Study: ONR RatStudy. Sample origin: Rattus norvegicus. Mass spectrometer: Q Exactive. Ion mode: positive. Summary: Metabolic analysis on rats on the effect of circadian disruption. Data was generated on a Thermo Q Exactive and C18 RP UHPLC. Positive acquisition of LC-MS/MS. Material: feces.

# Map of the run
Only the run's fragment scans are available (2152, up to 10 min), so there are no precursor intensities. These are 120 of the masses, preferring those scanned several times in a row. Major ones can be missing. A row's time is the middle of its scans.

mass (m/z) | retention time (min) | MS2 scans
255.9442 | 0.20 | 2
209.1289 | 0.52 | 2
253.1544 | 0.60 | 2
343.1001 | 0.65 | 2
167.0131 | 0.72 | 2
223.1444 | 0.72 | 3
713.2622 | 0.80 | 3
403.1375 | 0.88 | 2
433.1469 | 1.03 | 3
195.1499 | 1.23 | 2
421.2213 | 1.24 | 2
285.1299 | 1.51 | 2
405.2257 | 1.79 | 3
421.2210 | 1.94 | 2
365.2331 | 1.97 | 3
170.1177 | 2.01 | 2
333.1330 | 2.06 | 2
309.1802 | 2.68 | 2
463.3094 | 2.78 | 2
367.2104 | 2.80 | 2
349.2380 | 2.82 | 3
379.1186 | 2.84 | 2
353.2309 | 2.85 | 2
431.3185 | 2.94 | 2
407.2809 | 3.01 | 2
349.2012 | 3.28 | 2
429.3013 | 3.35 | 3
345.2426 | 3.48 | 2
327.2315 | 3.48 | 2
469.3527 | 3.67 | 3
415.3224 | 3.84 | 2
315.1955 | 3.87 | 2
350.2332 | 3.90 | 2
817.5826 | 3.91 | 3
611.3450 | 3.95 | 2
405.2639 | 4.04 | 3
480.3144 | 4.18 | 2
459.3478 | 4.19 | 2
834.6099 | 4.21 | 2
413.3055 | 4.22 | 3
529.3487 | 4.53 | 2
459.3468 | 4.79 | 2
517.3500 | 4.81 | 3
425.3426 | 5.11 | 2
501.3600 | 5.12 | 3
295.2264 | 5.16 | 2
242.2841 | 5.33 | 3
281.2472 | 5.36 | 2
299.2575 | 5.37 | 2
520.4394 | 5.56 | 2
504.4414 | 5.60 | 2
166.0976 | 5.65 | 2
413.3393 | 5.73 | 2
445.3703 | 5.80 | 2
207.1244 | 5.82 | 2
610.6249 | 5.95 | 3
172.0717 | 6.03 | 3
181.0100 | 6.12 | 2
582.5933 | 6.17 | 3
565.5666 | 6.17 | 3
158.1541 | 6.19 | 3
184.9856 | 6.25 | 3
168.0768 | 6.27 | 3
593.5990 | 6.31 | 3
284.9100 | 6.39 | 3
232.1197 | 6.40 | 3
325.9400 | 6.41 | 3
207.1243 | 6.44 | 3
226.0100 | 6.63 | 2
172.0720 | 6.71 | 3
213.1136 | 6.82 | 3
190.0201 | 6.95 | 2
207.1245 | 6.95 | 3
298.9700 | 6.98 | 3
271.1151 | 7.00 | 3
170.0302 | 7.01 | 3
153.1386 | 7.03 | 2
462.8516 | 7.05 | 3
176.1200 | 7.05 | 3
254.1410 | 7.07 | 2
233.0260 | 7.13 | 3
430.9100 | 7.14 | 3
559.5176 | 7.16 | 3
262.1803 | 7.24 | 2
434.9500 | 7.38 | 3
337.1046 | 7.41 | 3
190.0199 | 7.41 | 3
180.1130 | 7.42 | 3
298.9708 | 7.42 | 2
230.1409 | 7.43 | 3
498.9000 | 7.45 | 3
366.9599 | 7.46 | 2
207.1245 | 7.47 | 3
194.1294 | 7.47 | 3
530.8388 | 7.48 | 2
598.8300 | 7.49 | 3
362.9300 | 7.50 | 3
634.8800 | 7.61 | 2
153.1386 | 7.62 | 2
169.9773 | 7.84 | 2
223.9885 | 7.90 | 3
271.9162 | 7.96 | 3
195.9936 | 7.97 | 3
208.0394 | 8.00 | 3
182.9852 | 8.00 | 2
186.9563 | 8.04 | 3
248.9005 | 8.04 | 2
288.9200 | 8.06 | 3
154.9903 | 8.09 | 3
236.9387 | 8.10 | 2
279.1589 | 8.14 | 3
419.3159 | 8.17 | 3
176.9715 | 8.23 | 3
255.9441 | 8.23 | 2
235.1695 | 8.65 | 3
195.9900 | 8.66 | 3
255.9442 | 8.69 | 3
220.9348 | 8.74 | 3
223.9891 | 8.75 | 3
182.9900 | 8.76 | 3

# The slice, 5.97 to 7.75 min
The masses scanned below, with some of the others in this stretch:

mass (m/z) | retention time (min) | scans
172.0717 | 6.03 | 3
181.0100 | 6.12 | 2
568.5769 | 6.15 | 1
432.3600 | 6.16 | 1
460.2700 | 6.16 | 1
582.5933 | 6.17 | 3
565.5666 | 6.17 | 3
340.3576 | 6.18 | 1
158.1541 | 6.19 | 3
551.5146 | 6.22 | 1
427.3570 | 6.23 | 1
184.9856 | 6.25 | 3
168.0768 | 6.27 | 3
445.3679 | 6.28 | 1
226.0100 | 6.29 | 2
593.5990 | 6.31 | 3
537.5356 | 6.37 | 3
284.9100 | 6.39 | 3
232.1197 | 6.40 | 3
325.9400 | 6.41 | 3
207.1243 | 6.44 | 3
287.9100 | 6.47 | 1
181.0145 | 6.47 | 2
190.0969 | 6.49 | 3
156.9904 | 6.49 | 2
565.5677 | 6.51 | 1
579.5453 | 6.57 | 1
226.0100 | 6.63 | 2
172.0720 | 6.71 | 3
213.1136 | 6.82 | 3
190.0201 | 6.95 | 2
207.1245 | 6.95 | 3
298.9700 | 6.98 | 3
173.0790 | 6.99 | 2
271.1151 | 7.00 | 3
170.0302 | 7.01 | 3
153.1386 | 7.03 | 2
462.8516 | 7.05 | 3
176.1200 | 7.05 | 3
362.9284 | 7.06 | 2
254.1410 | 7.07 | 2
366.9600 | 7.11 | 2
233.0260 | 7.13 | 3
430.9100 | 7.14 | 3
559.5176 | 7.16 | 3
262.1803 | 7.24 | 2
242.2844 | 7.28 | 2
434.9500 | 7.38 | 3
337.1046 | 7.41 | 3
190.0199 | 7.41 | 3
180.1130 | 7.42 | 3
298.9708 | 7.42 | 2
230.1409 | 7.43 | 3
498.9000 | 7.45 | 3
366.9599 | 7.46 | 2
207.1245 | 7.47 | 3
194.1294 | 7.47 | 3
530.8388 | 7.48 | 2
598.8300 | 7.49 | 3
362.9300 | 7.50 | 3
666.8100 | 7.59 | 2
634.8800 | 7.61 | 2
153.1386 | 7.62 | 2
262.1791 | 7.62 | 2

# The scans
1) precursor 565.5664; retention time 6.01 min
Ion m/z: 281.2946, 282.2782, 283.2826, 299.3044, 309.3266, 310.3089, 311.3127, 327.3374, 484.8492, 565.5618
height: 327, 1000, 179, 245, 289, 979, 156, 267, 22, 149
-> [M+H]+ of C36H72N2O2; probably N-[2-(hexadecanoylamino)ethyl]octadecanamide, CCCCCCCCCCCCCCCCCC(=O)NCCNC(=O)CCCCCCCCCCCCCCC or a near isomer. Estimated probability 0.73. Class: Fatty Acyls.
Fragment ions: m/z 565.5618 C36H73N2O2+ (precursor); m/z 327.3374 C20H43N2O+; m/z 310.3089 C20H40NO+; m/z 309.3266 C20H41N2+; m/z 299.3044 C18H39N2O+; m/z 282.2782 C18H36NO+; m/z 281.2946 C18H37N2+

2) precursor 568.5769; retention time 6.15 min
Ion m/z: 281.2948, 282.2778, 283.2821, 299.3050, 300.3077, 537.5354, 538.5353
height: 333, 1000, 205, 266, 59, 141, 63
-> [M+NH4]+ of C35H70N2O2; a weak lead is N-[2-(hexadecanoylamino)ethyl]heptadecanamide, CCCCCCCCCCCCCCCCC(=O)NCCNC(=O)CCCCCCCCCCCCCCC or something close to it. Estimated probability 0.60.
Fragment ions: m/z 537.5354 C34H69N2O2+ loss of CH5N; m/z 299.3050 C18H39N2O+; m/z 282.2778 C18H36NO+; m/z 281.2948 C18H37N2+

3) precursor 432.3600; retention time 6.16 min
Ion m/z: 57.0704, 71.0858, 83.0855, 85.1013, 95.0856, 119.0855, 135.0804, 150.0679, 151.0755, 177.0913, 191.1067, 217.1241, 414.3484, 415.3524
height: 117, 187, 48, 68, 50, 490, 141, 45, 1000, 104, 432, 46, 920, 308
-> Neutral losses: H2O to 414.3484. Candidate ion formulas, none certain: C26H46N3O2+, score 0.80. If right, neutral C26H45N3O2, [M+H]+. If C26H46N3O2+: fragment formulas: 414.3484 C26H44N3O+, 217.1241 C14H17O2+, 191.1067 C12H15O2+, 177.0913 C11H13O2+, 151.0755 C9H11O2+, 135.0804 C9H11O+, 119.0855 C9H11+, 95.0856 C7H11+, 85.1013 C6H13+, 83.0855 C6H11+, 71.0858 C5H11+, 57.0704 C4H9+. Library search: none.

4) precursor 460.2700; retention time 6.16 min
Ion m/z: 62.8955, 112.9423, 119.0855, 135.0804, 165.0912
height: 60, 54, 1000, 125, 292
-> Best ion formula, uncertain: C26H38NO6+. This scan alone may not settle the call. Estimated probability 0.79.
Fragment ions: m/z 165.0912 C10H13O2+; m/z 135.0804 C9H11O+; m/z 119.0855 C9H11+

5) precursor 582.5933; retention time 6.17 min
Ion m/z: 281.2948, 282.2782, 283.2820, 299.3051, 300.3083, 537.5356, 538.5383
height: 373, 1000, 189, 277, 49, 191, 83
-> Elutes with scan 1, and together they fit one molecule, C36H72N2O2, as [M+H]+ there and [M+NH4]+ here. [M+NH4]+ of C36H72N2O2; probably N-[2-(hexadecanoylamino)ethyl]octadecanamide, CCCCCCCCCCCCCCCCCC(=O)NCCNC(=O)CCCCCCCCCCCCCCC or a near isomer. Estimated probability 0.72.
Fragment ions: m/z 537.5356 C34H69N2O2+ loss of C2H7N; m/z 299.3051 C18H39N2O+; m/z 282.2782 C18H36NO+; m/z 281.2948 C18H37N2+

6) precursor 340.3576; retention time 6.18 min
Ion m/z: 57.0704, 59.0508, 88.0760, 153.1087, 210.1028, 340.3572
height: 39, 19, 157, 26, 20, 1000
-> The ion is C22H46NO+. Estimated probability 0.95.
Possible structures for C22H45NO [M+H]+ (probability): Docosanamide, CCCCCCCCCCCCCCCCCCCCCC(N)=O 0.24; 4-octadecylmorpholine, CCCCCCCCCCCCCCCCCCN1CCOCC1 0.10; 4-(16-methylheptadecyl)morpholine, CC(C)CCCCCCCCCCCCCCCN1CCOCC1 0.08; 2-methyl-N-octadecylpropanamide, CCCCCCCCCCCCCCCCCCNC(=O)C(C)C 0.05; none of these 0.53
Fragment ions: m/z 340.3572 C22H46NO+ (precursor); m/z 88.0760 C4H10NO+; m/z 57.0704 C4H9+

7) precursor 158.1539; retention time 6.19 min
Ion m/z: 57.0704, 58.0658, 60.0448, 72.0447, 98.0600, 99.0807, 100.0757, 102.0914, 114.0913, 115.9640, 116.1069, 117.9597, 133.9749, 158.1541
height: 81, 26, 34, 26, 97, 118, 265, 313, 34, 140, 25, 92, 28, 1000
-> C9H20NO+; most likely C9H19NO as [M+H]+. No structure assigned. Estimated probability 0.92.
Fragment ions: m/z 158.1541 C9H20NO+ (precursor); m/z 116.1069 C6H14NO+ loss of C3H6; m/z 114.0913 C6H12NO+ loss of C3H8; m/z 102.0914 C5H12NO+ loss of C4H8; m/z 100.0757 C5H10NO+ loss of C4H10; m/z 99.0807 C6H11O+ loss of C3H9N; m/z 72.0447 C3H6NO+ loss of C6H14; m/z 60.0448 C2H6NO+ loss of C7H14; m/z 58.0658 C3H8N+; m/z 57.0704 C4H9+

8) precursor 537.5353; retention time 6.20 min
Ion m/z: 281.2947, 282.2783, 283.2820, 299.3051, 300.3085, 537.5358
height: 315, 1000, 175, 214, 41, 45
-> [M+H]+ of C34H68N2O2; a weak lead is N-[2-(hexadecanoylamino)ethyl]hexadecanamide, CCCCCCCCCCCCCCCC(=O)NCCNC(=O)CCCCCCCCCCCCCCC or something close to it. Estimated probability 0.68. Class: Fatty Acyls.
Fragment ions: m/z 537.5358 C34H69N2O2+ (precursor); m/z 299.3051 C18H39N2O+; m/z 282.2783 C18H36NO+; m/z 281.2947 C18H37N2+

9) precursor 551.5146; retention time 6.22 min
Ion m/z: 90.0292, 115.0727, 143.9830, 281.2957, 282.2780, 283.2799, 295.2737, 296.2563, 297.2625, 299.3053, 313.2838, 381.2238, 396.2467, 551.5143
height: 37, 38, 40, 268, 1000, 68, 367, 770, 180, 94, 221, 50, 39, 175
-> Best ion formula, uncertain: C34H67N2O3+. Estimated probability 0.84.
Fragment ions: m/z 551.5143 C34H67N2O3+ (precursor); m/z 313.2838 C18H37N2O2+; m/z 299.3053 C18H39N2O+; m/z 295.2737 C18H35N2O+; m/z 282.2780 C18H36NO+; m/z 281.2957 C18H37N2+

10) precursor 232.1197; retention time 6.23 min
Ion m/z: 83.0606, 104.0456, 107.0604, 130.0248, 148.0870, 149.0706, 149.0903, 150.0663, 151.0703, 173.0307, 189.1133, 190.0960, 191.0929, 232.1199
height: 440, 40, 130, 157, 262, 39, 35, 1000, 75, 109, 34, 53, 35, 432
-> C11H14N5O+; most likely C11H13N5O as [M+H]+. No structure assigned. Estimated probability 0.84.
Fragment ions: m/z 232.1199 C11H14N5O+ (precursor); m/z 150.0663 C7H8N3O+ loss of C4H6N2; m/z 148.0870 C8H10N3+ loss of C3H4N2O; m/z 107.0604 C6H7N2+; m/z 83.0606 C4H7N2+

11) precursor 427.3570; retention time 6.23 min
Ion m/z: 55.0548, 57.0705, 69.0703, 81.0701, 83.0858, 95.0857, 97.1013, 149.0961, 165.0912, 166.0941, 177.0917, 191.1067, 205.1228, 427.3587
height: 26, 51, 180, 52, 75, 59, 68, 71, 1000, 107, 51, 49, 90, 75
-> C29H47O2+; most likely C29H46O2 as [M+H]+. No structure assigned. Estimated probability 0.84. Class: Prenol lipids.
Possible structures for C29H46O2 [M+H]+ (probability): CC(C)=CCCC(C)=CCCC(C)CCCC1(C)CCc2c(C)c(O)c(C)c(C)c2O1 0.49; none of these 0.51
Fragment ions: m/z 427.3587 C29H47O2+ (precursor); m/z 205.1228 C13H17O2+; m/z 191.1067 C12H15O2+; m/z 177.0917 C11H13O2+; m/z 165.0912 C10H13O2+; m/z 149.0961 C10H13O+; m/z 97.1013 C7H13+; m/z 95.0857 C7H11+; m/z 83.0858 C6H11+; m/z 81.0701 C6H9+; m/z 69.0703 C5H9+; m/z 57.0705 C4H9+

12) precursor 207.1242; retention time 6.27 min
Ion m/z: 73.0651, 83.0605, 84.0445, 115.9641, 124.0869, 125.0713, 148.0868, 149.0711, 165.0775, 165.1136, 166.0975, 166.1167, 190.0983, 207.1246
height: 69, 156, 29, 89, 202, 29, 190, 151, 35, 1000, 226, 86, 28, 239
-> C10H15N4O+; most likely C10H14N4O as [M+H]+. No structure assigned. Estimated probability 0.79.
Fragment ions: m/z 207.1246 C10H15N4O+ (precursor); m/z 166.0975 C8H12N3O+ loss of C2H3N; m/z 165.1136 C8H13N4+ loss of C2H2O; m/z 149.0711 C8H9N2O+ loss of C2H6N2; m/z 148.0868 C8H10N3+ loss of C2H5NO; m/z 124.0869 C6H10N3+ loss of C4H5NO; m/z 83.0605 C4H7N2+; m/z 73.0651 C4H9O+

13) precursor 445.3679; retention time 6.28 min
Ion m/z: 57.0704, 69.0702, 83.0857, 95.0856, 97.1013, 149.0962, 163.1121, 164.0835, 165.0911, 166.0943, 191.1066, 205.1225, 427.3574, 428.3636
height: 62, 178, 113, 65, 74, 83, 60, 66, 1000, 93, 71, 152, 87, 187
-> The ion is C29H49O3+. Estimated probability 1.00. Class: Prenol lipids.
Fragment ions: m/z 428.3636 C29H48O2+•; m/z 427.3574 C29H47O2+ loss of H2O; m/z 205.1225 C13H17O2+; m/z 191.1066 C12H15O2+; m/z 165.0911 C10H13O2+; m/z 163.1121 C11H15O+; m/z 149.0962 C10H13O+; m/z 97.1013 C7H13+; m/z 95.0856 C7H11+; m/z 83.0857 C6H11+; m/z 69.0702 C5H9+; m/z 57.0704 C4H9+

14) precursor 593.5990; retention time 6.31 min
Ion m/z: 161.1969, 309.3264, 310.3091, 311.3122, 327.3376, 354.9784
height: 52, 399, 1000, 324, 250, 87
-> [M+H]+ of C38H76N2O2; probably CCCCCCCCCCCCCCCCCC(=O)NCCNC(=O)CCCCCCCCCCCCCCCCC or a near isomer. Estimated probability 0.75. Class: Fatty Acyls.
Fragment ions: m/z 327.3376 C20H43N2O+; m/z 310.3091 C20H40NO+; m/z 309.3264 C20H41N2+

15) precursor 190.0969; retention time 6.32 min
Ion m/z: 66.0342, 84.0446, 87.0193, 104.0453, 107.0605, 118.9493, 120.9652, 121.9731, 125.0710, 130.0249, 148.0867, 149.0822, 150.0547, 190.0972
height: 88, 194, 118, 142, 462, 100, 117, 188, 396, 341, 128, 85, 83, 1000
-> C10H12N3O+; most likely C10H11N3O as [M+H]+. No structure assigned.

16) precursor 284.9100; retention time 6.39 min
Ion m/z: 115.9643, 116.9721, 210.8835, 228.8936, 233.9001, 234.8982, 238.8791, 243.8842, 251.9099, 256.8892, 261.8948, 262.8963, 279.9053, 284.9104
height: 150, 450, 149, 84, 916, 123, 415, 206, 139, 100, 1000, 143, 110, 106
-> Likely inorganic or metal-containing ion. Estimated probability 0.80.

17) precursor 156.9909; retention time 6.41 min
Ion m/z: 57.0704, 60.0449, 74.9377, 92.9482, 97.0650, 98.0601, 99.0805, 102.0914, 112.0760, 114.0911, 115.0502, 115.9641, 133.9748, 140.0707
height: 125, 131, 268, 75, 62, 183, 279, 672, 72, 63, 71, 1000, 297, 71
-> Likely inorganic or metal-containing ion. This scan alone may not settle the call. Estimated probability 0.78.

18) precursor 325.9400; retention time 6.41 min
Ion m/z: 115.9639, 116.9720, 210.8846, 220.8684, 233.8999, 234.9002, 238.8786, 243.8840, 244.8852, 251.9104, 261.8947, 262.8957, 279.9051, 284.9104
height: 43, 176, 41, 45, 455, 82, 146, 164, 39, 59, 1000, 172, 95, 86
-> Likely inorganic or metal-containing ion. Estimated probability 0.80.

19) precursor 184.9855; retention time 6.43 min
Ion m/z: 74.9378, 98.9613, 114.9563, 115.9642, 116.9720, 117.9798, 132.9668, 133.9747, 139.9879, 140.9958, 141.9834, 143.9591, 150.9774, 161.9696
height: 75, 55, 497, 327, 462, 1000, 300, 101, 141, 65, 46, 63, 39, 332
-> Likely inorganic or metal-containing ion. Estimated probability 0.80.

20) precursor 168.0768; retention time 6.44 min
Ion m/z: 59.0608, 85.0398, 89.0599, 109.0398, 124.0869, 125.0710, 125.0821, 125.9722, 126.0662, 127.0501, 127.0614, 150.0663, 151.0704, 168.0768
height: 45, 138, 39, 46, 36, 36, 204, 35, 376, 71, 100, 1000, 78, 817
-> C7H10N3O2+; most likely C7H9N3O2 as [M+H]+. No structure assigned. Estimated probability 0.96.
Possible structures for C7H9N3O2 [M+H]+ (probability): N-(6-methoxypyrimidin-4-yl)acetamide, COc1cc(NC(C)=O)ncn1 0.06; CC(=O)c1c(N)nc(C)[nH]c1=O (in silico) 0.04; N-(2-methyl-6-oxo-1H-pyrimidin-4-yl)acetamide, CC(=O)Nc1cc(=O)[nH]c(C)n1 (in silico) 0.03; none of these 0.87
Fragment ions: m/z 168.0768 C7H10N3O2+ (precursor); m/z 150.0663 C7H8N3O+ loss of H2O; m/z 127.0501 C5H7N2O2+ loss of C2H3N; m/z 126.0662 C5H8N3O+ loss of C2H2O; m/z 109.0398 C5H5N2O+ loss of C2H5NO; m/z 85.0398 C3H5N2O+ loss of C4H5NO; m/z 59.0608 C2H7N2+

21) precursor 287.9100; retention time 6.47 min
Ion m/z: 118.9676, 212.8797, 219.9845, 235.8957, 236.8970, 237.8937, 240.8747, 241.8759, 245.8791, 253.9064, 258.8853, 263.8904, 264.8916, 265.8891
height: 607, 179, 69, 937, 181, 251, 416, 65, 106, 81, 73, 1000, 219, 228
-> Likely inorganic or metal-containing ion. Estimated probability 0.80.

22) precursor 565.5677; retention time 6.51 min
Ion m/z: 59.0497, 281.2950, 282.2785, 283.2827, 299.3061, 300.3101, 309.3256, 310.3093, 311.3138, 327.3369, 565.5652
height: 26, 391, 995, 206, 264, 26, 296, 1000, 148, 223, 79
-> [M+H]+ of C36H72N2O2; probably N-[2-(hexadecanoylamino)ethyl]octadecanamide, CCCCCCCCCCCCCCCCCC(=O)NCCNC(=O)CCCCCCCCCCCCCCC or a near isomer. Estimated probability 0.73. Class: Fatty Acyls.
Fragment ions: m/z 565.5652 C36H73N2O2+ (precursor); m/z 327.3369 C20H43N2O+; m/z 310.3093 C20H40NO+; m/z 309.3256 C20H41N2+; m/z 299.3061 C18H39N2O+; m/z 282.2785 C18H36NO+; m/z 281.2950 C18H37N2+

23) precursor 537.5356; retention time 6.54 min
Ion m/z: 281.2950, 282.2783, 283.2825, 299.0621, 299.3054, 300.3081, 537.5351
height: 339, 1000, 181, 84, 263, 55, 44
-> [M+H]+ of C34H68N2O2; a weak lead is N-[2-(hexadecanoylamino)ethyl]hexadecanamide, CCCCCCCCCCCCCCCC(=O)NCCNC(=O)CCCCCCCCCCCCCCC or something close to it. Estimated probability 0.68. Class: Fatty Acyls.
Fragment ions: m/z 537.5351 C34H69N2O2+ (precursor); m/z 299.3054 C18H39N2O+; m/z 282.2783 C18H36NO+; m/z 281.2950 C18H37N2+

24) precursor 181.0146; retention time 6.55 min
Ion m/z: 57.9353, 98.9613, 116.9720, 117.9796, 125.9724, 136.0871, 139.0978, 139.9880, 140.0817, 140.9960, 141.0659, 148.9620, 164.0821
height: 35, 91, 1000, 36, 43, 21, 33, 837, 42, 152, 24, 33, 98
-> Probably not a sample metabolite as such: nickel adduct ion, NiC6H9N3+. Estimated probability 0.54.

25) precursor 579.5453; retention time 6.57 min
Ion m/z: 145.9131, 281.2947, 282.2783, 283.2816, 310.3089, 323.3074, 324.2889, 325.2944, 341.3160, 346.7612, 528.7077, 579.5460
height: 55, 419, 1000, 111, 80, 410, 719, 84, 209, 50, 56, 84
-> C36H71N2O3+; most likely C36H70N2O3 as [M+H]+. No structure assigned. Estimated probability 0.96. Class: Fatty Acyls.
Possible structures for C36H70N2O3 [M+H]+ (probability): CCCCCCCCCCCCCCCC(=O)NCCN(C(C)=O)C(=O)CCCCCCCCCCCCCCC (in silico) 0.22; none of these 0.78
Fragment ions: m/z 579.5460 C36H71N2O3+ (precursor); m/z 341.3160 C20H41N2O2+; m/z 324.2889 C20H38NO2+; m/z 323.3074 C20H39N2O+; m/z 310.3089 C20H40NO+; m/z 282.2783 C18H36NO+; m/z 281.2947 C18H37N2+

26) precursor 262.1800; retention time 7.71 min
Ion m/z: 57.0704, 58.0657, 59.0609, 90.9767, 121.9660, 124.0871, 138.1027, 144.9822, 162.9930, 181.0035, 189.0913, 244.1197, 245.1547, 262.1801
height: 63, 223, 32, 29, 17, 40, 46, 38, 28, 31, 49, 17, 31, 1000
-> The ion is C16H24NO2+. Estimated probability 1.00.
Fragment ions: m/z 262.1801 C16H24NO2+ (precursor); m/z 245.1547 C16H21O2+ loss of NH3; m/z 189.0913 C12H13O2+ loss of C4H11N; m/z 58.0657 C3H8N+; m/z 57.0704 C4H9+

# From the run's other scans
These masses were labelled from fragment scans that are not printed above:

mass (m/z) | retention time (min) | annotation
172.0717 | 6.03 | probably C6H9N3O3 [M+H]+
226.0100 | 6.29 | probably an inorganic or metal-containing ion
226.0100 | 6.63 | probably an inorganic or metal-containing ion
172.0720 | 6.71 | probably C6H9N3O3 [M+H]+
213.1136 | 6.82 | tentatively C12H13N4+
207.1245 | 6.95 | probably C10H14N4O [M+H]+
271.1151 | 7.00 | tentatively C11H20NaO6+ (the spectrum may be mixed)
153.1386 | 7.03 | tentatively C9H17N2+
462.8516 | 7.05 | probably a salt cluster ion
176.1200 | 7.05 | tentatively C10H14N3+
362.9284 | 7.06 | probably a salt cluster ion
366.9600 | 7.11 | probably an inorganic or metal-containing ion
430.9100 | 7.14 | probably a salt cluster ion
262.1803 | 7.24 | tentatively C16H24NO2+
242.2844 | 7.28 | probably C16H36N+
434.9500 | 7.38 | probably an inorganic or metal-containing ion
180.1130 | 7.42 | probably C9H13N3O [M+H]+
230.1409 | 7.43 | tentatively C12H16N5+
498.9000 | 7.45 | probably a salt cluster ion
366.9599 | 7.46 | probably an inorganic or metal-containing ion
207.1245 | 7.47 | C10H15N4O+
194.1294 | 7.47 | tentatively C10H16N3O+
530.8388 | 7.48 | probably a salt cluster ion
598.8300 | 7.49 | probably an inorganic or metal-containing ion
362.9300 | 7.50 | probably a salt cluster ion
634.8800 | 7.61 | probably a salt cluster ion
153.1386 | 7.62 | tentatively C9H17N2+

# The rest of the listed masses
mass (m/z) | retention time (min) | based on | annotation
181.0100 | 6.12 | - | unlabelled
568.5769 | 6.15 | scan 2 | tentatively N-[2-(hexadecanoylamino)ethyl]heptadecanamide or an isomer, C35H70N2O2 [M+NH4]+, usually a lab contaminant
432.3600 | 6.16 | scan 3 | unlabelled
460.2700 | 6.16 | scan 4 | tentatively C26H38NO6+
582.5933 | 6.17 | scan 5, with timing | probably [M+NH4]+ of the molecule that gives 565.5666 (likely N-[2-(hexadecanoylamino)ethyl]octadecanamide or an isomer), usually a lab contaminant
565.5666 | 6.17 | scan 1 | likely N-[2-(hexadecanoylamino)ethyl]octadecanamide or an isomer, C36H72N2O2 [M+H]+, usually a lab contaminant
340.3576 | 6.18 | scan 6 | C22H46NO+
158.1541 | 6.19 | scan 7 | probably C9H19NO [M+H]+
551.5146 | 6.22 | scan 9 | tentatively C34H67N2O3+
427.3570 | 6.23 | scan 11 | probably C29H46O2 [M+H]+
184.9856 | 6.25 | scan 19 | probably an inorganic or metal-containing ion
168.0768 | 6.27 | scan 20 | probably C7H9N3O2 [M+H]+
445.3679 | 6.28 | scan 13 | C29H49O3+
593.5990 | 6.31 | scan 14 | likely CCCCCCCCCCCCCCCCCC(=O)NCCNC(=O)CCCCCCCCCCCCCCCCC or an isomer, C38H76N2O2 [M+H]+, usually a lab contaminant
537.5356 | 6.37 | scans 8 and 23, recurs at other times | tentatively N-[2-(hexadecanoylamino)ethyl]hexadecanamide or an isomer, C34H68N2O2 [M+H]+, usually a lab contaminant (perhaps background, or a peak's tail)
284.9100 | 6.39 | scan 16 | probably an inorganic or metal-containing ion
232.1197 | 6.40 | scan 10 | probably C11H13N5O [M+H]+
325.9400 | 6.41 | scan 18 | probably an inorganic or metal-containing ion
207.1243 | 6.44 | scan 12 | probably C10H14N4O [M+H]+
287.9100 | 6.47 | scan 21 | probably an inorganic or metal-containing ion
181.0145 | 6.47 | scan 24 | probably a nickel adduct ion
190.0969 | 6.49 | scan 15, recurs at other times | probably C10H11N3O [M+H]+ (perhaps background, or a peak's tail)
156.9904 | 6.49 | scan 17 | probably an inorganic or metal-containing ion
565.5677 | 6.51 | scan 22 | likely N-[2-(hexadecanoylamino)ethyl]octadecanamide or an isomer, C36H72N2O2 [M+H]+, usually a lab contaminant
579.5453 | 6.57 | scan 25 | probably C36H70N2O3 [M+H]+
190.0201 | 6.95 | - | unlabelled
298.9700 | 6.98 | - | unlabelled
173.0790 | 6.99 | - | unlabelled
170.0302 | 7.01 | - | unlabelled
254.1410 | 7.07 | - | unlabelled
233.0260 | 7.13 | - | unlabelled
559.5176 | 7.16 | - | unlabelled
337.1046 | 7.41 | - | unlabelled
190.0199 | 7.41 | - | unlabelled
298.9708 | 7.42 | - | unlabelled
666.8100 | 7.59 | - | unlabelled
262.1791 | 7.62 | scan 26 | C16H24NO2+

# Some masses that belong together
- At 6.17 min, 2 masses probably come from one molecule, likely N-[2-(hexadecanoylamino)ethyl]octadecanamide or an isomer (C36H72N2O2), usually a lab contaminant: 565.5666 [M+H]+ and 582.5933 [M+NH4]+.